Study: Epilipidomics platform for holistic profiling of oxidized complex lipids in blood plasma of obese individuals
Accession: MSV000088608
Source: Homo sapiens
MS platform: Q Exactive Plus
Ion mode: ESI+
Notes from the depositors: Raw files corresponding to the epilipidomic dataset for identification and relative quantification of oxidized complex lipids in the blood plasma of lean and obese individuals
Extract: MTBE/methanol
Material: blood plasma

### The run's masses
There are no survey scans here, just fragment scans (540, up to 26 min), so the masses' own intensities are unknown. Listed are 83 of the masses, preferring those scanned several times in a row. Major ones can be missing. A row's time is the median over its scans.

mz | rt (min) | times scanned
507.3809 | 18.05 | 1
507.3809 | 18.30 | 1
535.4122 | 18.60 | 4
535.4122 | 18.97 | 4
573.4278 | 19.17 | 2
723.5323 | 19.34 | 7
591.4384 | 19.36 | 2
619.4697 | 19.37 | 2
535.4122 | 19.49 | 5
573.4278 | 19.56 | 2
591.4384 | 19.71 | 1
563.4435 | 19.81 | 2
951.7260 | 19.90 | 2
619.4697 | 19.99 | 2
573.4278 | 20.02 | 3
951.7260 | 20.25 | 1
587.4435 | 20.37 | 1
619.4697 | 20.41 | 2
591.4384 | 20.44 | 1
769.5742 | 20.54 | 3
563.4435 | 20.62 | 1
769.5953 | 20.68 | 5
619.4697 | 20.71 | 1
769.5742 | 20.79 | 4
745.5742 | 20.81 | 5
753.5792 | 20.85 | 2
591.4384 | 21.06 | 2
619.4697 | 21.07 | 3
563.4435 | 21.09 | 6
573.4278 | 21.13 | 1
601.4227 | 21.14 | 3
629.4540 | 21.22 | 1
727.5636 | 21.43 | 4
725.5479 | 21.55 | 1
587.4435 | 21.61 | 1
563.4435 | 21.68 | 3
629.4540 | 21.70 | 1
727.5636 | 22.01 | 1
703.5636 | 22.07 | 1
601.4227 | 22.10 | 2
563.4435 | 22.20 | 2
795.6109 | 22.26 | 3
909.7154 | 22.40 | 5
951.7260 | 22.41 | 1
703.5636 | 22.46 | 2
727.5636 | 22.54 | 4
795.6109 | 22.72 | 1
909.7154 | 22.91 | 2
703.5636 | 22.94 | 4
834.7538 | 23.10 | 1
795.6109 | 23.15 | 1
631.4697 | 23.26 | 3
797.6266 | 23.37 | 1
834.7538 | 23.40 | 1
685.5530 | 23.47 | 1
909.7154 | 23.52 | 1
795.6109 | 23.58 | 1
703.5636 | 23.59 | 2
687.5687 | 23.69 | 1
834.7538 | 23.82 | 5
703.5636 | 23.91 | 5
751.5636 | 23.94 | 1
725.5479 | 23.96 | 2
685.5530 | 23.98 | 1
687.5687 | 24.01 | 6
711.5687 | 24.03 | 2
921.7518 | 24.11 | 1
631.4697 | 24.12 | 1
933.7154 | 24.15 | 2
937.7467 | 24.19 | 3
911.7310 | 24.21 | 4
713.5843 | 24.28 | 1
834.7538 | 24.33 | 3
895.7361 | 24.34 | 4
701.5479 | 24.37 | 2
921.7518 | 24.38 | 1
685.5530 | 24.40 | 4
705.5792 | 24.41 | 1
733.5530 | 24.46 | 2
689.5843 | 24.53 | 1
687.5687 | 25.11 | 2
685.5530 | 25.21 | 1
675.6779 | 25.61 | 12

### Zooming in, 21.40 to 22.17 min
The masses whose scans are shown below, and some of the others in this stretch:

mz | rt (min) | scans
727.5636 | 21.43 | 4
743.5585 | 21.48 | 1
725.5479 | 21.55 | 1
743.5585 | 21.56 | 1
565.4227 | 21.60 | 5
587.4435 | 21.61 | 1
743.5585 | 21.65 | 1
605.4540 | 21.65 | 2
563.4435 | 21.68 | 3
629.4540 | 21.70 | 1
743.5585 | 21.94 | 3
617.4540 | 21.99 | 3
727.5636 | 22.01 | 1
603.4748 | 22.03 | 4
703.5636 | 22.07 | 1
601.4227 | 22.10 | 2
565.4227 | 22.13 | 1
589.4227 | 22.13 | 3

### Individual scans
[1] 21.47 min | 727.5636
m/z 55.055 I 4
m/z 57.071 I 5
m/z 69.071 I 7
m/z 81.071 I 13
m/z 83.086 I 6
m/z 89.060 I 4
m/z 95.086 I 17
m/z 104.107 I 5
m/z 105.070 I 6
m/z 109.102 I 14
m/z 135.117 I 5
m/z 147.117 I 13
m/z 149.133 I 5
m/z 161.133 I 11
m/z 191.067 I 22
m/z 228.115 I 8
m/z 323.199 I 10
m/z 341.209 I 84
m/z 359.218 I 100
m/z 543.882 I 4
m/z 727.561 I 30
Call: Assigned product ions: 323.199 C20H28NaO2+, 161.133 C12H17+, 147.117 C11H15+, 109.102 C8H13+, 95.086 C7H11+, 81.071 C6H9+. Best ion formula, uncertain: C47H76NaO4+.

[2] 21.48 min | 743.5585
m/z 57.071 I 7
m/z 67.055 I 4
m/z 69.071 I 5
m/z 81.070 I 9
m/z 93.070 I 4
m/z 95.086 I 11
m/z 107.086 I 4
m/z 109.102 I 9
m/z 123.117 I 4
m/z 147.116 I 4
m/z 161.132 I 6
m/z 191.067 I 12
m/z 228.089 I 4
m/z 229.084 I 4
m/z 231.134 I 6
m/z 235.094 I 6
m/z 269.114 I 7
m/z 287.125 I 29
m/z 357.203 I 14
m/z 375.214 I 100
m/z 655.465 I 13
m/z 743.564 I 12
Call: Assigned product ions: 109.102 C8H13+, 95.086 C7H11+, 81.070 C6H9+, 57.071 C4H9+. Best ion formula, uncertain: C47H76NaO5+.

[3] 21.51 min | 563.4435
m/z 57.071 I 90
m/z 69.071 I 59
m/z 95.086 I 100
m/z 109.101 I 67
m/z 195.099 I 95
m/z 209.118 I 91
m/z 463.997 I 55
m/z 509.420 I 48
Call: C36H60NaO3+; most likely C36H60O3 as [M+Na]+. No structure assigned. Likely class: Steroids and steroid derivatives. A better scan would help confirm this.
Ranked candidates for C36H60O3 [M+Na]+: CC(=O)CCCCCCC(=O)OC1CCC2(C)C(=CCC3C2CCC2(C)C(C(C)CCCC(C)C)CCC32)C1, p=12%; CC(C)CCCC(C)C1CCC2C3CC=C4CC(OC(=O)CCCCCCCC=O)CCC4(C)C3CCC12C, p=11%; other, p=77%

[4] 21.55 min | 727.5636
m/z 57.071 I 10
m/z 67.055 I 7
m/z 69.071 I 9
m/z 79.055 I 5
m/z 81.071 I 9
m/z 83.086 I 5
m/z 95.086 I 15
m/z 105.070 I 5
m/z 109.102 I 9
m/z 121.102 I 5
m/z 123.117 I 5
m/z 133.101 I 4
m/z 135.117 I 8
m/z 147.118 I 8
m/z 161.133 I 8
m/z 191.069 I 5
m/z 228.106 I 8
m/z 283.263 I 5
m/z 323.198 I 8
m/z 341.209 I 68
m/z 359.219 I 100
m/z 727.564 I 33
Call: Fragments: 95.086 C7H11+, 69.071 C5H9+, 57.071 C4H9+. Best ion formula, uncertain: C47H76NaO4+.

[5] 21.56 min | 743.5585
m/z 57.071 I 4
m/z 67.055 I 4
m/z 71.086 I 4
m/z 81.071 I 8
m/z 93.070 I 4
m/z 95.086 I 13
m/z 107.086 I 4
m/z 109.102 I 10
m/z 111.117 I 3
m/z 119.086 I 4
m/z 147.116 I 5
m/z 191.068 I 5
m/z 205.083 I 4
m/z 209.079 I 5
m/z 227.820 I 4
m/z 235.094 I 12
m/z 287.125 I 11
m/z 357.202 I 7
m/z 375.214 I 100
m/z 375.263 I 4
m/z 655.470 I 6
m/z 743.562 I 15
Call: Fragments with one fitting formula: 109.102 C8H13+, 95.086 C7H11+.

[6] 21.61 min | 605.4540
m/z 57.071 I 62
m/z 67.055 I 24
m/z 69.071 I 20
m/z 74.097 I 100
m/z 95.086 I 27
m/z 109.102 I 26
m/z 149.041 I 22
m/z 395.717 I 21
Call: Fragments with one fitting formula: 109.102 C8H13+, 95.086 C7H11+, 74.097 C4H12N+.

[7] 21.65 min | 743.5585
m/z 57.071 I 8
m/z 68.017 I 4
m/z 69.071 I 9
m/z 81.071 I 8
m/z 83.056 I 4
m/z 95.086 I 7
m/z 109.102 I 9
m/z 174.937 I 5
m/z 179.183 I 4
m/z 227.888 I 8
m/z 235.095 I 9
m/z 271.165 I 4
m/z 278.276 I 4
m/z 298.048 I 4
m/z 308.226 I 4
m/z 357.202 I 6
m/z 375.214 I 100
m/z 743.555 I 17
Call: Fragments with one fitting formula: 109.102 C8H13+, 95.086 C7H11+, 81.071 C6H9+.

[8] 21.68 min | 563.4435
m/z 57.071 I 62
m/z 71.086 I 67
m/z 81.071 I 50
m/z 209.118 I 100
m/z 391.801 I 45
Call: C36H60NaO3+; most likely C36H60O3 as [M+Na]+. No structure assigned. A better scan would help confirm this.
Ranked candidates for C36H60O3 [M+Na]+: CC(=O)CCCCCCC(=O)OC1CCC2(C)C(=CCC3C2CCC2(C)C(C(C)CCCC(C)C)CCC32)C1, p=12%; CC(C)CCCC(C)C1CCC2C3CC=C4CC(OC(=O)CCCCCCCC=O)CCC4(C)C3CCC12C, p=11%; other, p=77%

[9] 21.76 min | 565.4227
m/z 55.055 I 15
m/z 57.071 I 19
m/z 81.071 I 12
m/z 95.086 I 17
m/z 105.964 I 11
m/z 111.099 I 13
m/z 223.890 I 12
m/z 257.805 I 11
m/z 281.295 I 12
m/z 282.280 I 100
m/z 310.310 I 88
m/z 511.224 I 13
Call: Fragments with one fitting formula: 95.086 C7H11+, 81.071 C6H9+.

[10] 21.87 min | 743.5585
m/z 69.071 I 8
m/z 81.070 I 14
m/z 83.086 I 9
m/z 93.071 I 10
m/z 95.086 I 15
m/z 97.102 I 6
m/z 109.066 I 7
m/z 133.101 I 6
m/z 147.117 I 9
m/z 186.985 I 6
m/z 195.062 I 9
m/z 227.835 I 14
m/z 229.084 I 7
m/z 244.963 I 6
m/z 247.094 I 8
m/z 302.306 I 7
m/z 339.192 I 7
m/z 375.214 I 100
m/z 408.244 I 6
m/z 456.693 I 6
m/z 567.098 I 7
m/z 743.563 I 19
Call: Fragments with one fitting formula: 109.066 C7H9O+, 95.086 C7H11+, 93.071 C7H9+, 83.086 C6H11+, 81.070 C6H9+.

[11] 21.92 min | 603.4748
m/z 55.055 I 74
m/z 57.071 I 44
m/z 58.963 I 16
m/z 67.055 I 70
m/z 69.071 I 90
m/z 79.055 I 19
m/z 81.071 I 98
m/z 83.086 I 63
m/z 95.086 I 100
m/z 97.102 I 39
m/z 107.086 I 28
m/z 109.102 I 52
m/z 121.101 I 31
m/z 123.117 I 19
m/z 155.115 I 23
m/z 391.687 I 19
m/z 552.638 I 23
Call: Formula candidates: C34H68O6P+ 0.65. If right, neutral C34H67O6P, [M+H]+. If C34H68O6P+: peaks explained: 95.086 C7H11+, 81.071 C6H9+.

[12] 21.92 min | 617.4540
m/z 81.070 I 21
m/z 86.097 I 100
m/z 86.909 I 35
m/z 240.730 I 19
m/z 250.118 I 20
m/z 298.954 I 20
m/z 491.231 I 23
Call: Fragments with one fitting formula: 86.097 C5H12N+, 81.070 C6H9+. Possible markers: 86.097 (leucine or isoleucine immonium).

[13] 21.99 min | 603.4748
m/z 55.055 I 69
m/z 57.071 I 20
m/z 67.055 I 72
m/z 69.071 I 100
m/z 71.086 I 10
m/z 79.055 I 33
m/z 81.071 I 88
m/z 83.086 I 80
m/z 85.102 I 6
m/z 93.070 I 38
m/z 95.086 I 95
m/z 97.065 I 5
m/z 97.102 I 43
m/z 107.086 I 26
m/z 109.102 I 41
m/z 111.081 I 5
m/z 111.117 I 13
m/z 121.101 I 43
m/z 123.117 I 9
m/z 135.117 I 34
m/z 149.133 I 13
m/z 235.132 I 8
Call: Fragments with one fitting formula: 121.101 C9H13+, 97.102 C7H13+, 95.086 C7H11+, 83.086 C6H11+, 81.071 C6H9+.

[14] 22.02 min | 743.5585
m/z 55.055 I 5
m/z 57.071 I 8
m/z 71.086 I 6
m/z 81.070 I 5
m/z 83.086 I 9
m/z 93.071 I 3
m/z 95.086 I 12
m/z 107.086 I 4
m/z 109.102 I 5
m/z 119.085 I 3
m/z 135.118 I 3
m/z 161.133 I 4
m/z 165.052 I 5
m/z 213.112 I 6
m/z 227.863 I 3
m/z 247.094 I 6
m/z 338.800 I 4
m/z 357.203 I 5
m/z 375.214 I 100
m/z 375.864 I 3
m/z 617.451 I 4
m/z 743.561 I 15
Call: Fragments with one fitting formula: 109.102 C8H13+, 95.086 C7H11+, 83.086 C6H11+, 81.070 C6H9+.

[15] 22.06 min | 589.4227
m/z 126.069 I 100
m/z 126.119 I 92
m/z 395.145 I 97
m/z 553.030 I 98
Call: Best ion formula, uncertain: C32H62O7P+. A better scan would help confirm this.

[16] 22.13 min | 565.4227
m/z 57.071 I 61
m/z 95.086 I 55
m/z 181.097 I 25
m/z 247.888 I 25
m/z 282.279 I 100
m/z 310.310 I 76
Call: Fragments with one fitting formula: 95.086 C7H11+, 57.071 C4H9+.

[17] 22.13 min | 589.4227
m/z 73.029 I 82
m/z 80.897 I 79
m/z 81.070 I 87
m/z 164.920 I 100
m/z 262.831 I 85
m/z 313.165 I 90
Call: Best ion formula, uncertain: C32H62O7P+. A better scan would help confirm this.

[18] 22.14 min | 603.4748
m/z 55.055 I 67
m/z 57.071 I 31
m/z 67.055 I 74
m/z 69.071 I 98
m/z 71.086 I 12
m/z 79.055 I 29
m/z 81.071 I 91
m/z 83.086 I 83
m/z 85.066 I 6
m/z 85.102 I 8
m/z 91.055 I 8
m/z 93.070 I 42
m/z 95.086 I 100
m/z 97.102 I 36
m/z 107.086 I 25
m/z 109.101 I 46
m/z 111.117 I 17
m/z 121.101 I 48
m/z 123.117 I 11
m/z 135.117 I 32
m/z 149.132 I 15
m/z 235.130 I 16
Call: Fragments with one fitting formula: 121.101 C9H13+, 109.101 C8H13+, 95.086 C7H11+, 83.086 C6H11+, 81.071 C6H9+.

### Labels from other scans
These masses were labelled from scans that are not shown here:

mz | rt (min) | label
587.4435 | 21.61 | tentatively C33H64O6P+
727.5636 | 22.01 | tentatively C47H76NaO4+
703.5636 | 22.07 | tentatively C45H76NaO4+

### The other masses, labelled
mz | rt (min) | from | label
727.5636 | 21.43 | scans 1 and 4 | tentatively C47H76NaO4+
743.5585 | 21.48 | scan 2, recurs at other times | tentatively C47H76NaO5+ (perhaps background, or a peak's tail)
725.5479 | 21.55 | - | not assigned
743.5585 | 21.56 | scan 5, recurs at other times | not assigned (perhaps background, or a peak's tail)
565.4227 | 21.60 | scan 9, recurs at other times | not assigned (perhaps background, or a peak's tail)
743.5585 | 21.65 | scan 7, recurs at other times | not assigned (perhaps background, or a peak's tail)
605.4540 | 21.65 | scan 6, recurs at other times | not assigned (perhaps background, or a peak's tail)
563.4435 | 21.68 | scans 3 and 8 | probably C36H60O3 [M+Na]+
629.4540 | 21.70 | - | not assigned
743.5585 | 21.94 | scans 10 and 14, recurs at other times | not assigned (perhaps background, or a peak's tail)
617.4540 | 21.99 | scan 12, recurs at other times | not assigned (perhaps background, or a peak's tail)
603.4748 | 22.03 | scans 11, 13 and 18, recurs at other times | not assigned (perhaps background, or a peak's tail)
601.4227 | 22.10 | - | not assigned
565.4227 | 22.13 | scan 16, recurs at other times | not assigned (perhaps background, or a peak's tail)
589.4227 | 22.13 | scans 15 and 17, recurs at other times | tentatively C32H62O7P+ (perhaps background, or a peak's tail)